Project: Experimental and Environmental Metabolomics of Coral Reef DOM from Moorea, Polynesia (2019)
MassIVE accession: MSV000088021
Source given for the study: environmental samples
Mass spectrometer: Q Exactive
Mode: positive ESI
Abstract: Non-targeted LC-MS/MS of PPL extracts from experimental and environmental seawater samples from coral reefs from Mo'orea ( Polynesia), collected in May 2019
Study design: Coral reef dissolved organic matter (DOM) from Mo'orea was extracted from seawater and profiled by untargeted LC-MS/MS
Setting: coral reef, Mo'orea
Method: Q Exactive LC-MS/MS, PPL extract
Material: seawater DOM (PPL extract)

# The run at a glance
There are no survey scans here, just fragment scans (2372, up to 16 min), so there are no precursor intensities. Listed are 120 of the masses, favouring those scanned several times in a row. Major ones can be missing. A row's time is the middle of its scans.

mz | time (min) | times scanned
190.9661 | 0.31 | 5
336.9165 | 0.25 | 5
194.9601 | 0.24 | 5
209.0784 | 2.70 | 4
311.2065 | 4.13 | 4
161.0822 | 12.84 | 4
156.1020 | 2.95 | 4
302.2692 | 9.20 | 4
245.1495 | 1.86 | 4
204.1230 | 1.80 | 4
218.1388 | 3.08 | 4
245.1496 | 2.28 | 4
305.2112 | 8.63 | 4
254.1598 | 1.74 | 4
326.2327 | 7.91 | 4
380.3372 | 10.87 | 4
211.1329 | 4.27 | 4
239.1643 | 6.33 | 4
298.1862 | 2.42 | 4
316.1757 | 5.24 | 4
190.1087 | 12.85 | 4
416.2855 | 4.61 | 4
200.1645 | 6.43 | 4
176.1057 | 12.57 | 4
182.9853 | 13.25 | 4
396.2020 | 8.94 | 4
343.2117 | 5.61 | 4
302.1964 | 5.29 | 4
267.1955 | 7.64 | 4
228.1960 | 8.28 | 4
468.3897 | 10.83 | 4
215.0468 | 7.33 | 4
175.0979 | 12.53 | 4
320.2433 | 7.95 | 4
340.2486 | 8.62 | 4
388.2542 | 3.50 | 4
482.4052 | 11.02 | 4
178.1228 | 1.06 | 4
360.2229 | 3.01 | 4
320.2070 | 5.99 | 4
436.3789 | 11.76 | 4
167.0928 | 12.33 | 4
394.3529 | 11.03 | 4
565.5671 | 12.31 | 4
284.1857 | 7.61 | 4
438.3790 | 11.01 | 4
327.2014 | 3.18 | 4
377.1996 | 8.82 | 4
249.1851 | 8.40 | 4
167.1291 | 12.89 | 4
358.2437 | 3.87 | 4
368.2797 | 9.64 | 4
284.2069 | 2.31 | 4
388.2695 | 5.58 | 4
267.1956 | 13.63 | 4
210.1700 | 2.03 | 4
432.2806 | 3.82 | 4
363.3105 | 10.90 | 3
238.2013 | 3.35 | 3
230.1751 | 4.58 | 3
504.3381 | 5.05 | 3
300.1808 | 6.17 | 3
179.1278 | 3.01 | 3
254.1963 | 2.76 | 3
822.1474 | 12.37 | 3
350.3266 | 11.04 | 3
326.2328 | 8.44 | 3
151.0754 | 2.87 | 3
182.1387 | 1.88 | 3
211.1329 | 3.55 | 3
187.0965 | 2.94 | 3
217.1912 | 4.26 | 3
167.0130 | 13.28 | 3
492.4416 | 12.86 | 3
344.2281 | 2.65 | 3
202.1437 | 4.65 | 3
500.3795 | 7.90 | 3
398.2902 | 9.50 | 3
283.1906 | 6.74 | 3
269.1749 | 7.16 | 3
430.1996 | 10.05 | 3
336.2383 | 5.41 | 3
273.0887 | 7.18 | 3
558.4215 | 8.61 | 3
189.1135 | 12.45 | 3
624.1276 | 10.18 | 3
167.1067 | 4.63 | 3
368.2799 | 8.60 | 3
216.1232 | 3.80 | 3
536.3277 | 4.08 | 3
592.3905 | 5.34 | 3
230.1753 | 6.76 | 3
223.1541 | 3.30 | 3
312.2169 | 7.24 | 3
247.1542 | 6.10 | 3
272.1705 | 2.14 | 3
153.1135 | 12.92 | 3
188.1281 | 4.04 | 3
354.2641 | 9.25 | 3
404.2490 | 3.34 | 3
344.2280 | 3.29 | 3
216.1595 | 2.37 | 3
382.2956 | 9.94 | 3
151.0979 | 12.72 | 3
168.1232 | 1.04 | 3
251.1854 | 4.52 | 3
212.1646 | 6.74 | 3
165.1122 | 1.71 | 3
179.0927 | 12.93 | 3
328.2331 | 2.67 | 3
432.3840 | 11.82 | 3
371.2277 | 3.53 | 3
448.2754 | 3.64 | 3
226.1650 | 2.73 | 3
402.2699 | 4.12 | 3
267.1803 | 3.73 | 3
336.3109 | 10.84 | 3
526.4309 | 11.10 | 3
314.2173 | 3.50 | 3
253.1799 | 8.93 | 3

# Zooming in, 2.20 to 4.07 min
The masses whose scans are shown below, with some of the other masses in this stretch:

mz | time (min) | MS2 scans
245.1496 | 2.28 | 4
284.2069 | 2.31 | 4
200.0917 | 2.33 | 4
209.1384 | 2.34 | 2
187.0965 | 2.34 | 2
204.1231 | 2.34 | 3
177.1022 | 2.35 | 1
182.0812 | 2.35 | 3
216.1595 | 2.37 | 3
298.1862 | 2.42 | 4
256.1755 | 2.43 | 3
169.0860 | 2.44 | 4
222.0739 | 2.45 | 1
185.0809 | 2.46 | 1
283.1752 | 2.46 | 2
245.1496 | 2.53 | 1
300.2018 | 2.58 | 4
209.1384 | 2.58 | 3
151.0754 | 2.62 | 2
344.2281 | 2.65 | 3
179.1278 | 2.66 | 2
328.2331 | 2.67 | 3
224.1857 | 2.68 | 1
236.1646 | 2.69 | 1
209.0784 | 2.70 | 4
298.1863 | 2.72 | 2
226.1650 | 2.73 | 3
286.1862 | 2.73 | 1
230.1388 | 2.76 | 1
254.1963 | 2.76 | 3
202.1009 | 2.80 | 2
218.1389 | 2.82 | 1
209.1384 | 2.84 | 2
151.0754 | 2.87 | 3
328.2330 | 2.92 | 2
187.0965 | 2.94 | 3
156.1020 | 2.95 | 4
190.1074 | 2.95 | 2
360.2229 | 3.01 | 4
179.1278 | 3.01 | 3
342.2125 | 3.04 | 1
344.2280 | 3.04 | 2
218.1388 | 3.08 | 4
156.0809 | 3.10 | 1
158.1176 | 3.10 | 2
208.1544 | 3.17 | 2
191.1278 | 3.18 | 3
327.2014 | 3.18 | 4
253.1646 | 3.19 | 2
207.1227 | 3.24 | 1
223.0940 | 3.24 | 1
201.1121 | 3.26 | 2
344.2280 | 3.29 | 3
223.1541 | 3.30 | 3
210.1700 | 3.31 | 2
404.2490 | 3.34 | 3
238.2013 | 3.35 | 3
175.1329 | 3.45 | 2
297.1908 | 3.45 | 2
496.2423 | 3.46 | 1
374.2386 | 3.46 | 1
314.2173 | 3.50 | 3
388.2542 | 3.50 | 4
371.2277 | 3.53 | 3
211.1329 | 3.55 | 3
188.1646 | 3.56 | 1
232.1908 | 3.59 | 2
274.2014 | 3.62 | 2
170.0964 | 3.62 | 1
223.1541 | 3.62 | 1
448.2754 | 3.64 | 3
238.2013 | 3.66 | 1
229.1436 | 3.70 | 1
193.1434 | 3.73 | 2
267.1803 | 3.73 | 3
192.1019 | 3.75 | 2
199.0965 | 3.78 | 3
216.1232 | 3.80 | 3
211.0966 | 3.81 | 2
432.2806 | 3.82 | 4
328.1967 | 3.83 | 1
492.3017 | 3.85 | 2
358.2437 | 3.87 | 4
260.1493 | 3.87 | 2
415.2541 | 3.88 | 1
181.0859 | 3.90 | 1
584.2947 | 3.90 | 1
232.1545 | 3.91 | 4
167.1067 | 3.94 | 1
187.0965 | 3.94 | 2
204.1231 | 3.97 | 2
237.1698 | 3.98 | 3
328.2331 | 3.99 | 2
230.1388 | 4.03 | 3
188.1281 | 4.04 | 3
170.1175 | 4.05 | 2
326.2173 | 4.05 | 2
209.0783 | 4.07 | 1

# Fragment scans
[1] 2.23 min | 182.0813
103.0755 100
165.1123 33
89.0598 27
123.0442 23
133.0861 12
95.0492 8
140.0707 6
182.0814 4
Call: The ion is C9H12NO3+.

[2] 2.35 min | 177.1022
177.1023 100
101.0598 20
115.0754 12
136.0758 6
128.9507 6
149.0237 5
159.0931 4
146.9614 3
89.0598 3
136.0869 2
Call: Tentative composition C10H13N2O+.

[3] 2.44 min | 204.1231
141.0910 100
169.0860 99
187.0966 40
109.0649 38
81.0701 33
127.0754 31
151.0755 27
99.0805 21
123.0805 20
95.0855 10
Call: Likely formula C9H14O4 ([M+NH4]+, ion C9H18NO4+).
Fragment ions:
81.0701 C6H9+
95.0855 C7H11+
99.0805 C6H11O+
109.0649 C7H9O+
123.0805 C8H11O+
127.0754 C7H11O2+ (C2H7NO2 lost)
141.0910 C8H13O2+ (CH5NO2 lost)
151.0755 C9H11O2+ (2 H2O + NH3 lost)
169.0860 C9H13O3+ (H2O + NH3 lost)
187.0966 C9H15O4+ (NH3 lost)

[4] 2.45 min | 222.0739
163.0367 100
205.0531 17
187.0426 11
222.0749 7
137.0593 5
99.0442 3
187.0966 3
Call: Tentative composition C9H13NNaO4+.
Fragment ions:
137.0593 C8H9O2+ (CH4NNaO2 lost)
163.0367 C7H8NaO3+ (C2H5NO lost)
222.0749 C9H13NNaO4+ (precursor)

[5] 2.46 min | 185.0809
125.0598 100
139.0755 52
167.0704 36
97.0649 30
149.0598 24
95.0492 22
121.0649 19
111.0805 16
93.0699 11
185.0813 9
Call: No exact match. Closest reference: Hydroxyphenyllactic acid, O=C(O)C(O)Cc1ccc(O)cc1 ([M+H]+ 183.0652), shifted by +2.0157 (+H2). So [M+H]+ of C9H12O4. Treat the relationship as a lead only.
Fragment ions:
93.0699 C7H9+ (C2H4O4 lost)
95.0492 C6H7O+ (C3H6O3 lost)
97.0649 C6H9O+ (C3H4O3 lost)
111.0805 C7H11O+ (C2H2O3 lost)
121.0649 C8H9O+ (CH2O2 + H2O lost)
125.0598 C7H9O2+ (C2H4O2 lost)
139.0755 C8H11O2+ (CH2O2 lost)
149.0598 C9H9O2+ (2 H2O lost)
167.0704 C9H11O3+ (H2O lost)
185.0813 C9H13O4+ (precursor)

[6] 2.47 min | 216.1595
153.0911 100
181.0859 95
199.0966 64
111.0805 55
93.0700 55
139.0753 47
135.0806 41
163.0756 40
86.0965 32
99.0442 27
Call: The ion is C11H22NO3+.
Fragment ions:
93.0700 C7H9+
99.0442 C5H7O2+
111.0805 C7H11O+
135.0806 C9H11O+
139.0753 C8H11O2+
153.0911 C9H13O2+

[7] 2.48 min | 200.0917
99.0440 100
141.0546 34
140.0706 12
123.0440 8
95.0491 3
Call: The ion is C9H14NO4+.
Fragment ions:
99.0440 C5H7O2+
123.0440 C7H7O2+ (C2H7NO2 lost)
140.0706 C7H10NO2+ (C2H4O2 lost)
141.0546 C7H9O3+ (C2H5NO lost)

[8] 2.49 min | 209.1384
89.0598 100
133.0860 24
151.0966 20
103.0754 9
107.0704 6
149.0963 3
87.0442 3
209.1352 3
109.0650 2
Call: Likely formula C9H20O5 ([M+H]+, ion C9H21O5+). Likely class: Organooxygen compounds.
Fragment ions:
89.0598 C4H9O2+
103.0754 C5H11O2+
107.0704 C4H11O3+
133.0860 C6H13O3+ (C3H8O2 lost)
151.0966 C6H15O4+ (C3H6O lost)

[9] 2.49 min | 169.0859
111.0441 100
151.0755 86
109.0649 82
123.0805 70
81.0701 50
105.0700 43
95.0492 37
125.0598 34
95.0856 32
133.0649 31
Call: The ion is C9H13O3+.
Fragment ions:
81.0701 C6H9+ (C3H4O3 lost)
95.0492 C6H7O+ (C3H6O2 lost)
95.0856 C7H11+ (C2H2O3 lost)
105.0700 C8H9+ (CH2O2 + H2O lost)
109.0649 C7H9O+ (C2H4O2 lost)
111.0441 C6H7O2+ (C3H6O lost)
123.0805 C8H11O+ (CH2O2 lost)
125.0598 C7H9O2+ (C2H4O lost)
133.0649 C9H9O+ (2 H2O lost)
151.0755 C9H11O2+ (H2O lost)

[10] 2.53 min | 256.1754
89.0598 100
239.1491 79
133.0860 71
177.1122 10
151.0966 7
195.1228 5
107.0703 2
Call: pentaethylene glycol, OCCOCCOCCOCCOCCO; C10H22O6, [M+NH4]+. No standard was run. Likely class: Organooxygen compounds.
Candidates for C10H22O6 [M+NH4]+, with the chance of each:
91% pentaethylene glycol, OCCOCCOCCOCCOCCO
9% something else
Fragment ions:
89.0598 C4H9O2+ (piece *CCOCCO)
133.0860 C6H13O3+ (piece *CCOCCOCCO)
151.0966 C6H15O4+ (piece *OCCOCCOCCO)
177.1122 C8H17O4+ (piece *CCOCCOCCOCCO)
195.1228 C8H19O5+ (piece *OCCOCCOCCOCCO)
239.1491 C10H23O6+ (NH3 lost)

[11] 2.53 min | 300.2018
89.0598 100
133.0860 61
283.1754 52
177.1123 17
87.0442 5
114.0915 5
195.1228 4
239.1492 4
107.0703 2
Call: Hexaethylene glycol, OCCOCCOCCOCCOCCOCCO; C12H26O7, [M+NH4]+. No standard was run. Likely class: Organooxygen compounds.
Candidates for C12H26O7 [M+NH4]+, with the chance of each:
95% Hexaethylene glycol, OCCOCCOCCOCCOCCOCCO
5% something else
Fragment ions:
87.0442 C4H7O2+
89.0598 C4H9O2+ (piece *CCOCCO)
133.0860 C6H13O3+ (piece *CCOCCOCCO)
195.1228 C8H19O5+ (piece *OCCOCCOCCOCCO)
283.1754 C12H27O7+ (NH3 lost)

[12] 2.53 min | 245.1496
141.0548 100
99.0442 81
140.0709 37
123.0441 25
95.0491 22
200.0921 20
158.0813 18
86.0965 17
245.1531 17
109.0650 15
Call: The ion is C11H21N2O4+.
Fragment ions:
86.0965 C5H12N+
95.0491 C6H7O+
99.0442 C5H7O2+
109.0650 C7H9O+
123.0441 C7H7O2+
140.0709 C7H10NO2+
141.0548 C7H9O3+
158.0813 C7H12NO3+ (C4H9NO lost)
200.0921 C9H14NO4+ (C2H7N lost)

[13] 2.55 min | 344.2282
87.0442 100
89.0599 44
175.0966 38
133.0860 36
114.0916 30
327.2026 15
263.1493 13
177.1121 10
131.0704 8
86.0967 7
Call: The ion is C14H34NO8+.
Fragment ions:
87.0442 C4H7O2+
89.0599 C4H9O2+
131.0704 C6H11O3+
133.0860 C6H13O3+
175.0966 C8H15O4+
177.1121 C8H17O4+
263.1493 C12H23O6+

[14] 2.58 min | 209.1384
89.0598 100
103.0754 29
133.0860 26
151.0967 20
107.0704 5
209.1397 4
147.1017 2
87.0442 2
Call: The ion is C9H21O5+. Likely class: Organooxygen compounds.
Fragment ions:
89.0598 C4H9O2+
103.0754 C5H11O2+
107.0704 C4H11O3+
133.0860 C6H13O3+ (C3H8O2 lost)
151.0967 C6H15O4+ (C3H6O lost)
209.1397 C9H21O5+ (precursor)

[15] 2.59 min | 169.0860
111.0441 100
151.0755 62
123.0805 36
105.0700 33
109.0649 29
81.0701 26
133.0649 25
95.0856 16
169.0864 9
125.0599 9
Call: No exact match. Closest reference: Terrein, CC=CC1=CC(=O)C(O)C1O ([M+H]+ 155.0703), shifted by +14.0157 (+CH2). Likely C9H12O3, observed as [M+H]+. The scaffold is a hypothesis.
Fragment ions:
81.0701 C6H9+ (C3H4O3 lost)
95.0856 C7H11+ (C2H2O3 lost)
105.0700 C8H9+ (CH2O2 + H2O lost)
109.0649 C7H9O+ (C2H4O2 lost)
111.0441 C6H7O2+ (C3H6O lost)
123.0805 C8H11O+ (CH2O2 lost)
125.0599 C7H9O2+ (C2H4O lost)
133.0649 C9H9O+ (2 H2O lost)
151.0755 C9H11O2+ (H2O lost)
169.0864 C9H13O3+ (precursor)

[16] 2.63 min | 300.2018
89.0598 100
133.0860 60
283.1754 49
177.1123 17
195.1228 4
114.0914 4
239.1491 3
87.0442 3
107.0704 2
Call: Hexaethylene glycol, OCCOCCOCCOCCOCCOCCO; C12H26O7, [M+NH4]+. No standard was run. Likely class: Organooxygen compounds.
Candidates for C12H26O7 [M+NH4]+, with the chance of each:
95% Hexaethylene glycol, OCCOCCOCCOCCOCCOCCO
5% something else
Fragment ions:
89.0598 C4H9O2+ (piece *CCOCCO)
133.0860 C6H13O3+ (piece *CCOCCOCCO)
195.1228 C8H19O5+ (piece *OCCOCCOCCOCCO)
283.1754 C12H27O7+ (NH3 lost)

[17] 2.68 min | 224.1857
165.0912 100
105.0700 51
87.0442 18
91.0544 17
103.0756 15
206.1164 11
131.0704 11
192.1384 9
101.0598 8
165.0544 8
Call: Likely formula C10H22O4 ([M+NH4]+, ion C10H26NO4+).

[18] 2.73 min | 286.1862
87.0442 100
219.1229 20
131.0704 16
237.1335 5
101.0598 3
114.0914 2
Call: Likely formula C11H24O7 ([M+NH4]+, ion C11H28NO7+).
Candidates for C11H24O7 [M+NH4]+, with the chance of each:
15% COC(O)COCCOCCOCCOCCO
85% something else
Fragment ions:
87.0442 C4H7O2+
131.0704 C6H11O3+
219.1229 C10H19O5+
237.1335 C10H21O6+

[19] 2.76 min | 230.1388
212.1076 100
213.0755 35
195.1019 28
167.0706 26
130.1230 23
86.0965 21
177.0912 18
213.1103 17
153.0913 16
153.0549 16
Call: The ion is C11H20NO4+.
Fragment ions:
153.0549 C8H9O3+
153.0913 C9H13O2+ (C2H7NO2 lost)
167.0706 C9H11O3+
177.0912 C11H13O2+ (2 H2O + NH3 lost)
195.1019 C11H15O3+ (H2O + NH3 lost)

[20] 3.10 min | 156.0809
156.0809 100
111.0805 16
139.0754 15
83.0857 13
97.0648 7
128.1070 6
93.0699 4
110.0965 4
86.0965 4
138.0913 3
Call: Tentative composition C11H10N+. Another ion of the same compound would help confirm this.

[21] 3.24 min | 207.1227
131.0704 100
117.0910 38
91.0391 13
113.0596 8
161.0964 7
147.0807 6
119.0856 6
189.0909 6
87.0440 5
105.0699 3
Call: Likely formula C9H18O5 ([M+H]+, ion C9H19O5+).
Fragment ions:
87.0440 C4H7O2+
91.0391 C3H7O3+
113.0596 C6H9O2+
117.0910 C6H13O2+ (C3H6O3 lost)
131.0704 C6H11O3+ (C3H8O2 lost)

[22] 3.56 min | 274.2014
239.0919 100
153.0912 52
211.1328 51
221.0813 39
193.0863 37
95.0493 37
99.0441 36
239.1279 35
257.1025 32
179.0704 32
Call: The ion is C14H28NO4+. Some main peaks are unassigned, so the spectrum may be mixed.

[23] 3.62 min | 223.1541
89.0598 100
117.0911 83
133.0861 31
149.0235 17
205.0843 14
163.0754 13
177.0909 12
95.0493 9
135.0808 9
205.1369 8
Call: Tentatively 3,6,9,12-Tetraoxatetradecan-1-ol, CCOCCOCCOCCOCCO (C10H22O5, [M+H]+). Likely class: Organooxygen compounds.
Candidates for C10H22O5 [M+H]+, with the chance of each:
55% 3,6,9,12-Tetraoxatetradecan-1-ol, CCOCCOCCOCCOCCO
45% something else
Fragment ions:
89.0598 C4H9O2+
95.0493 C6H7O+
117.0911 C6H13O2+
133.0861 C6H13O3+ (C4H10O2 lost)
135.0808 C9H11O+

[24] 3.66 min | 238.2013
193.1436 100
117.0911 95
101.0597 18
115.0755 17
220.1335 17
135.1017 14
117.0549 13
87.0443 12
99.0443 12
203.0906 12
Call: Likely formula C11H24O4 ([M+NH4]+, ion C11H28NO4+).
Fragment ions:
87.0443 C4H7O2+
99.0443 C5H7O2+
101.0597 C5H9O2+
115.0755 C6H11O2+
117.0549 C5H9O3+
117.0911 C6H13O2+
135.1017 C6H15O3+
193.1436 C9H21O4+ (C2H7N lost)

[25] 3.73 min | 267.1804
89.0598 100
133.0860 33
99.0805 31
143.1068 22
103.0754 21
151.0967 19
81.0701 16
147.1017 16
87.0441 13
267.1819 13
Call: Likely formula C12H26O6 ([M+H]+, ion C12H27O6+).
Fragment ions:
81.0701 C6H9+
87.0441 C4H7O2+
89.0598 C4H9O2+
99.0805 C6H11O+
103.0754 C5H11O2+
133.0860 C6H13O3+
143.1068 C8H15O2+
147.1017 C7H15O3+
151.0967 C6H15O4+
267.1819 C12H27O6+ (precursor)

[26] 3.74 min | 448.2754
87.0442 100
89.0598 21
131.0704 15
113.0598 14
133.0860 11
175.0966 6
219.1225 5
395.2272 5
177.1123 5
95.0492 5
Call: Tentative composition C18H42NO11+.
Fragment ions:
87.0442 C4H7O2+
89.0598 C4H9O2+
95.0492 C6H7O+
113.0598 C6H9O2+
131.0704 C6H11O3+
133.0860 C6H13O3+
175.0966 C8H15O4+
177.1123 C8H17O4+
219.1225 C10H19O5+
395.2272 C18H35O9+ (2 H2O + NH3 lost)

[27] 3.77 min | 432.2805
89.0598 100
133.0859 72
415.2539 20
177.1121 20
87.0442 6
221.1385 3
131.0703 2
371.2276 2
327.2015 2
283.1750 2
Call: [M+NH4]+ of C18H38O10, probably Nonaethylene glycol, OCCOCCOCCOCCOCCOCCOCCOCCOCCO.
Candidates for C18H38O10 [M+NH4]+, with the chance of each:
88% Nonaethylene glycol, OCCOCCOCCOCCOCCOCCOCCOCCOCCO
12% something else
Fragment ions:
87.0442 C4H7O2+
89.0598 C4H9O2+ (piece *CCOCCO)
133.0859 C6H13O3+ (piece *CCOCCOCCO)
177.1121 C8H17O4+ (piece *CCOCCOCCOCCO)
415.2539 C18H39O10+ (NH3 lost)

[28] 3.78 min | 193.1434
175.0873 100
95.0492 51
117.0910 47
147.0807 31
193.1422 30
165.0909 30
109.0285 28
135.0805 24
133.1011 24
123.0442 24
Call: The ion is C9H21O4+. A better scan would help confirm this.

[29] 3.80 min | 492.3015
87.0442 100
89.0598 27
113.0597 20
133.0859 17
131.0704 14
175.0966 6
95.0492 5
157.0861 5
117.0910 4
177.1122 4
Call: [M+NH4]+ of C20H42O12; a weak lead is OCCOCCOCCOCCOCCOOCCOCCOCCOCCOCCO or something close to it. Likely class: Organooxygen compounds.
Candidates for C20H42O12 [M+NH4]+, with the chance of each:
20% OCCOCCOCCOCCOCCOOCCOCCOCCOCCOCCO
80% something else
Fragment ions:
87.0442 C4H7O2+
89.0598 C4H9O2+
95.0492 C6H7O+
113.0597 C6H9O2+
131.0704 C6H11O3+
133.0859 C6H13O3+
157.0861 C8H13O3+
175.0966 C8H15O4+

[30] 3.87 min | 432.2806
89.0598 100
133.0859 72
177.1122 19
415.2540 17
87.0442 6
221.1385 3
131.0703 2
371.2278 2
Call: [M+NH4]+ of C18H38O10, probably Nonaethylene glycol, OCCOCCOCCOCCOCCOCCOCCOCCOCCO.
Candidates for C18H38O10 [M+NH4]+, with the chance of each:
88% Nonaethylene glycol, OCCOCCOCCOCCOCCOCCOCCOCCOCCO
12% something else
Fragment ions:
87.0442 C4H7O2+
89.0598 C4H9O2+ (piece *CCOCCO)
133.0859 C6H13O3+ (piece *CCOCCOCCO)
177.1122 C8H17O4+ (piece *CCOCCOCCOCCO)
415.2540 C18H39O10+ (NH3 lost)

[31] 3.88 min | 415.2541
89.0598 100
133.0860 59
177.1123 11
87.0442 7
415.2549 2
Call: Elutes with scan 27, and together they fit one molecule, C18H38O10, as [M+NH4]+ there and [M+H]+ here. [M+H]+ of C18H38O10. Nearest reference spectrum Nonaethylene glycol, OCCOCCOCCOCCOCCOCCOCCOCCOCCO; the fit is partial, so an isomer is as likely.
Fragment ions:
87.0442 C4H7O2+
89.0598 C4H9O2+
133.0860 C6H13O3+
177.1123 C8H17O4+
415.2549 C18H39O10+ (precursor)

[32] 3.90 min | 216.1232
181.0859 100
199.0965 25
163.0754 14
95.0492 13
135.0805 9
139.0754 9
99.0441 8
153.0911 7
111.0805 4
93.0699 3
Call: The ion is C10H18NO4+.
Fragment ions:
95.0492 C6H7O+
99.0441 C5H7O2+
111.0805 C7H11O+
135.0805 C9H11O+
139.0754 C8H11O2+ (C2H7NO2 lost)
153.0911 C9H13O2+ (CH5NO2 lost)
163.0754 C10H11O2+ (2 H2O + NH3 lost)
181.0859 C10H13O3+ (H2O + NH3 lost)
199.0965 C10H15O4+ (NH3 lost)

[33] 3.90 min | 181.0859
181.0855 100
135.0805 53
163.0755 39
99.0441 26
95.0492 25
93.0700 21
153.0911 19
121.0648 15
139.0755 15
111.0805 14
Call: The ion is C10H13O3+. Possibly formed in the source.
Fragment ions:
93.0700 C7H9+ (C3H4O3 lost)
95.0492 C6H7O+ (C4H6O2 lost)
99.0441 C5H7O2+ (C5H6O lost)
111.0805 C7H11O+ (C3H2O2 lost)
121.0648 C8H9O+ (C2H4O2 lost)
135.0805 C9H11O+ (CH2O2 lost)
139.0755 C8H11O2+ (C2H2O lost)
153.0911 C9H13O2+ (CO lost)
163.0755 C10H11O2+ (H2O lost)
181.0855 C10H13O3+ (precursor)

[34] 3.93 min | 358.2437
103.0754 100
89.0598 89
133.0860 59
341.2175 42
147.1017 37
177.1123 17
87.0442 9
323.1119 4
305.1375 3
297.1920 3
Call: [M+NH4]+ of C15H32O8, probably COCCOCCOCCOCCOCCOCCOCCO. Likely class: Organooxygen compounds.
Candidates for C15H32O8 [M+NH4]+, with the chance of each:
75% COCCOCCOCCOCCOCCOCCOCCO
25% something else
Fragment ions:
87.0442 C4H7O2+
89.0598 C4H9O2+
103.0754 C5H11O2+ (piece *CCOCCOC)
133.0860 C6H13O3+
147.1017 C7H15O3+ (piece *CCOCCOCCOC)
177.1123 C8H17O4+
341.2175 C15H33O8+ (NH3 lost)

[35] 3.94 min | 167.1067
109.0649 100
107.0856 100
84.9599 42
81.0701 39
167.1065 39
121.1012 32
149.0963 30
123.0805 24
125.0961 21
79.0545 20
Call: The ion is C10H15O2+.
Fragment ions:
79.0545 C6H7+ (C4H8O2 lost)
81.0701 C6H9+ (C4H6O2 lost)
107.0856 C8H11+ (C2H4O2 lost)
109.0649 C7H9O+ (C3H6O lost)
121.1012 C9H13+ (CH2O2 lost)
123.0805 C8H11O+ (C2H4O lost)
125.0961 C8H13O+ (C2H2O lost)
149.0963 C10H13O+ (H2O lost)
167.1065 C10H15O2+ (precursor)

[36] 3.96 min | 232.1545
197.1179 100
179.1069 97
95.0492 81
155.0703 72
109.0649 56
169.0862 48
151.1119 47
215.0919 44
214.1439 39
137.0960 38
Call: The ion is C11H22NO4+.
Fragment ions:
95.0492 C6H7O+
109.0649 C7H9O+
137.0960 C9H13O+
151.1119 C10H15O+
155.0703 C8H11O3+
169.0862 C9H13O3+
179.1069 C11H15O2+ (2 H2O + NH3 lost)
197.1179 C11H17O3+ (H2O + NH3 lost)
214.1439 C11H20NO3+ (H2O lost)

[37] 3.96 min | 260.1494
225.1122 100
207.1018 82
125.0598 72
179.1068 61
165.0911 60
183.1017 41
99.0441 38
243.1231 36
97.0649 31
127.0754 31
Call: The ion is C12H22NO5+.
Fragment ions:
97.0649 C6H9O+
99.0441 C5H7O2+
125.0598 C7H9O2+
127.0754 C7H11O2+
165.0911 C10H13O2+
179.1068 C11H15O2+
183.1017 C10H15O3+ (C2H7NO2 lost)
207.1018 C12H15O3+ (2 H2O + NH3 lost)
225.1122 C12H17O4+ (H2O + NH3 lost)
243.1231 C12H19O5+ (NH3 lost)

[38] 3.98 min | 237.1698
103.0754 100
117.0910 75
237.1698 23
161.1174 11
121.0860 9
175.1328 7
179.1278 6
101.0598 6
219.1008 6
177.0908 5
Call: Likely formula C11H24O5 ([M+H]+, ion C11H25O5+). Likely class: Organooxygen compounds.
Candidates for C11H24O5 [M+H]+, with the chance of each:
29% CC(O)COC(C)COC(C)COCCO
6% CC(CO)OCC(C)OCC(C)OCCO (in silico)
65% something else
Fragment ions:
101.0598 C5H9O2+
103.0754 C5H11O2+
117.0910 C6H13O2+
121.0860 C5H13O3+
161.1174 C8H17O3+ (C3H8O2 lost)
175.1328 C9H19O3+ (C2H6O2 lost)
179.1278 C8H19O4+ (C3H6O lost)
237.1698 C11H25O5+ (precursor)

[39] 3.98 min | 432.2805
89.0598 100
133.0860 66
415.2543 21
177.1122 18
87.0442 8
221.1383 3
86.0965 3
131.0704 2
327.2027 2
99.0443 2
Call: [M+NH4]+ of C18H38O10, probably Nonaethylene glycol, OCCOCCOCCOCCOCCOCCOCCOCCOCCO.
Candidates for C18H38O10 [M+NH4]+, with the chance of each:
88% Nonaethylene glycol, OCCOCCOCCOCCOCCOCCOCCOCCOCCO
12% something else
Fragment ions:
87.0442 C4H7O2+
89.0598 C4H9O2+ (piece *CCOCCO)
133.0860 C6H13O3+ (piece *CCOCCOCCO)
177.1122 C8H17O4+ (piece *CCOCCOCCOCCO)
415.2543 C18H39O10+ (NH3 lost)

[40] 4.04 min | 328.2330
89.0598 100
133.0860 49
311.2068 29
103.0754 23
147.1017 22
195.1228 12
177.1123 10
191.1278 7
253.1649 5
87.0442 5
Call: Likely formula C14H30O7 ([M+NH4]+, ion C14H34NO7+). Likely class: Organooxygen compounds.
Candidates for C14H30O7 [M+NH4]+, with the chance of each:
10% OCCCOCCOCCOCCOCCOCCCO
5% OCCCOCCCOCCOCCOCCOCCO (in silico)
4% CC(O)COC(C)COCCOCCOCCOCCO (in silico)
81% something else
Fragment ions:
87.0442 C4H7O2+
89.0598 C4H9O2+
103.0754 C5H11O2+
133.0860 C6H13O3+
147.1017 C7H15O3+
177.1123 C8H17O4+
195.1228 C8H19O5+
253.1649 C11H25O6+ (C3H9NO lost)
311.2068 C14H31O7+ (NH3 lost)

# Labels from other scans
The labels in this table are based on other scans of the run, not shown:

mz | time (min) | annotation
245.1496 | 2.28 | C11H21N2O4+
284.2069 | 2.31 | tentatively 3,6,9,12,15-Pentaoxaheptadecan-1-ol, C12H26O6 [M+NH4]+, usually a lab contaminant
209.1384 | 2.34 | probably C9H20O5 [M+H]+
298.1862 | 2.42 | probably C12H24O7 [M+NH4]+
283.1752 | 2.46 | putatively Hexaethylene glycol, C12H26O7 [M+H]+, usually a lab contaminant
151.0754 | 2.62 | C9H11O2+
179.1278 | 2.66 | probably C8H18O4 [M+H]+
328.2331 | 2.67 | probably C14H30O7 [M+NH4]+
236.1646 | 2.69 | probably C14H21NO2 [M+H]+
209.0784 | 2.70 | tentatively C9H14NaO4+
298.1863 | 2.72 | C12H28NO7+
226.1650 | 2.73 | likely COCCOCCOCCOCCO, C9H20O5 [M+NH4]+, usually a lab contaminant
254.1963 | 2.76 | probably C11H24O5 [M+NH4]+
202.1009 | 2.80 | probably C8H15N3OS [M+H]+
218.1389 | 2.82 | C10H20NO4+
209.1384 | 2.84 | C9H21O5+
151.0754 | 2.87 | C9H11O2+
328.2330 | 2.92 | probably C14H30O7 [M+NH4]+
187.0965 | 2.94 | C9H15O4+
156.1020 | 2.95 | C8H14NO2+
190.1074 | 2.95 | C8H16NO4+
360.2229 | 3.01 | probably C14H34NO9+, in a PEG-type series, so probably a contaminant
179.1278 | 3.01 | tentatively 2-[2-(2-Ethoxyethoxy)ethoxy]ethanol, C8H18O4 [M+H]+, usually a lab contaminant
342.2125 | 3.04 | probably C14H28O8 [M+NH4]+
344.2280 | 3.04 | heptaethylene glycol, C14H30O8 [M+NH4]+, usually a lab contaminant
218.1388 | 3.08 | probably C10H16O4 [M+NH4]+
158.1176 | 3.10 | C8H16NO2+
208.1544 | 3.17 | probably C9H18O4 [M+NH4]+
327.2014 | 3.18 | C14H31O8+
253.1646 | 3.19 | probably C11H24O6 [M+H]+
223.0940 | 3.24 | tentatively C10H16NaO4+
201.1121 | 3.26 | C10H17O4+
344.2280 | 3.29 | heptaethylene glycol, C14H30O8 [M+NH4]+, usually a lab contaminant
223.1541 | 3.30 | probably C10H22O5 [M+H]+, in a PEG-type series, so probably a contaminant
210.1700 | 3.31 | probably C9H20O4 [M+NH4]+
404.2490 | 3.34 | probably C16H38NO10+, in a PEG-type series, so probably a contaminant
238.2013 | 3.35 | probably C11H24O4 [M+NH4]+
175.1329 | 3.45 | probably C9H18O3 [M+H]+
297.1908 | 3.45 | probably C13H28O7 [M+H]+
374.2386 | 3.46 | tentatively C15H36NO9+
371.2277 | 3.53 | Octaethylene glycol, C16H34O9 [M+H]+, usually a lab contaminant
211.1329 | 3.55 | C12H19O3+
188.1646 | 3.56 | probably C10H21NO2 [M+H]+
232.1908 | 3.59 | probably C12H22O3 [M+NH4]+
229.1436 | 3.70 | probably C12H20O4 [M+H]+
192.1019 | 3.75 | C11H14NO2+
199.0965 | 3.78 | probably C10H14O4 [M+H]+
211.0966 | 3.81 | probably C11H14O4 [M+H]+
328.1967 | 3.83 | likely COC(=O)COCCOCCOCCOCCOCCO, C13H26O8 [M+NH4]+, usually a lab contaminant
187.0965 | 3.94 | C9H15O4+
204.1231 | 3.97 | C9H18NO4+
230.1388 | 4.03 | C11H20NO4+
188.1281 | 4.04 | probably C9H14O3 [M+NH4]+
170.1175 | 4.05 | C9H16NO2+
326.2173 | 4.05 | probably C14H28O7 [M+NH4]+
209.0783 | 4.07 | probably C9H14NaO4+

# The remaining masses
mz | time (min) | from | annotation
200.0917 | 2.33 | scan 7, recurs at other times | C9H14NO4+ (perhaps background, or a peak's tail)
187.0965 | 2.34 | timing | probably [M+H]+ of the molecule that gives 204.1231 (C9H14O4)
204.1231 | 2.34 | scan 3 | probably C9H14O4 [M+NH4]+
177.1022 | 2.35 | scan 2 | tentatively C10H13N2O+
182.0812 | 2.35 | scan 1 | probably C9H12NO3+
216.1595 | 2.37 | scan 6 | C11H22NO3+
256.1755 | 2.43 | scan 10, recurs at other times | pentaethylene glycol, C10H22O6 [M+NH4]+, usually a lab contaminant (perhaps background, or a peak's tail)
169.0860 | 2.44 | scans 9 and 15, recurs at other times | probably C9H12O3 [M+H]+ (perhaps background, or a peak's tail)
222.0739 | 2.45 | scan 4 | tentatively C9H13NNaO4+
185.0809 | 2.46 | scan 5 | probably C9H12O4 [M+H]+
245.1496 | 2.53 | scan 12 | C11H21N2O4+
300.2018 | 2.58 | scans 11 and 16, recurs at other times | Hexaethylene glycol, C12H26O7 [M+NH4]+, usually a lab contaminant (perhaps background, or a peak's tail)
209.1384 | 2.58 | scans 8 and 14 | probably C9H20O5 [M+H]+
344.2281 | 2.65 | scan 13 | C14H34NO8+
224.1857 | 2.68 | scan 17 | probably C10H22O4 [M+NH4]+
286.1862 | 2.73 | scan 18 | probably C11H24O7 [M+NH4]+
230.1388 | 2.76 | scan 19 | C11H20NO4+
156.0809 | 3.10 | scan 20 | tentatively C11H10N+
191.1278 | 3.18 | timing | probably [M+H]+ of the molecule that gives 208.1544 (C9H18O4)
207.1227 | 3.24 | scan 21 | probably C9H18O5 [M+H]+
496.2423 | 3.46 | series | probably an ethoxylated polymer, one of a series 44.026 Da apart in neutral mass
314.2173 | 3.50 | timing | probably [M+NH4]+ of the molecule that gives 297.1908 (C13H28O7)
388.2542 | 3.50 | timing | probably [M+NH4]+ of the molecule that gives 371.2277 (Octaethylene glycol), usually a lab contaminant
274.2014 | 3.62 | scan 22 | probably C14H28NO4+ (the spectrum may be mixed)
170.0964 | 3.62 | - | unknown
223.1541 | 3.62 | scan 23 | tentatively 3,6,9,12-Tetraoxatetradecan-1-ol, C10H22O5 [M+H]+, usually a lab contaminant
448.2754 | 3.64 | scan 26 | tentatively C18H42NO11+, in a PEG-type series, so probably a contaminant
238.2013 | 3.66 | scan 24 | probably C11H24O4 [M+NH4]+
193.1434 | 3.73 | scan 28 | probably C9H21O4+
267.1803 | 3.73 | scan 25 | probably C12H26O6 [M+H]+, in a PEG-type series, so probably a contaminant
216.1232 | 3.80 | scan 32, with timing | probably [M+NH4]+ of the molecule that gives 199.0965 (C10H14O4)
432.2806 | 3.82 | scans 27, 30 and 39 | likely Nonaethylene glycol, C18H38O10 [M+NH4]+, usually a lab contaminant
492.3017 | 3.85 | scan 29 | tentatively OCCOCCOCCOCCOCCOOCCOCCOCCOCCOCCO or an isomer, C20H42O12 [M+NH4]+, usually a lab contaminant
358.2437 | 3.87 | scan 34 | likely COCCOCCOCCOCCOCCOCCOCCO, C15H32O8 [M+NH4]+, usually a lab contaminant
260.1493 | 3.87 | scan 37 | C12H22NO5+
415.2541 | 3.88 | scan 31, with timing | probably [M+H]+ of the molecule that gives 432.2806 (likely Nonaethylene glycol), usually a lab contaminant
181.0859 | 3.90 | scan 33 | C10H13O3+
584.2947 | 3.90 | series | probably an ethoxylated polymer, one of a series 44.026 Da apart in neutral mass
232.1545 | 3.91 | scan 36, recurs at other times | C11H22NO4+ (perhaps background, or a peak's tail)
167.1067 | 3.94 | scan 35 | C10H15O2+
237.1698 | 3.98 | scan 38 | probably C11H24O5 [M+H]+
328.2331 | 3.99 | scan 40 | probably C14H30O7 [M+NH4]+, in a PEG-type series, so probably a contaminant

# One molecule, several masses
- At 2.34 min, 2 masses probably come from one molecule, C9H14O4: 204.1231 [M+NH4]+ and 187.0965 [M+H]+.
- At 3.17 min, 2 masses probably come from one molecule, C9H18O4: 208.1544 [M+NH4]+ and 191.1278 [M+H]+.
- At 3.45 min, 2 masses probably come from one molecule, C13H28O7: 297.1908 [M+H]+ and 314.2173 [M+NH4]+.
- At 3.53 min, 2 masses probably come from one molecule, Octaethylene glycol (C16H34O9), usually a lab contaminant: 371.2277 [M+H]+ and 388.2542 [M+NH4]+.
- At 3.78 min, 2 masses probably come from one molecule, C10H14O4: 199.0965 [M+H]+ and 216.1232 [M+NH4]+.
- At 3.82 min, 2 masses probably come from one molecule, likely Nonaethylene glycol (C18H38O10), usually a lab contaminant: 432.2806 [M+NH4]+ and 415.2541 [M+H]+.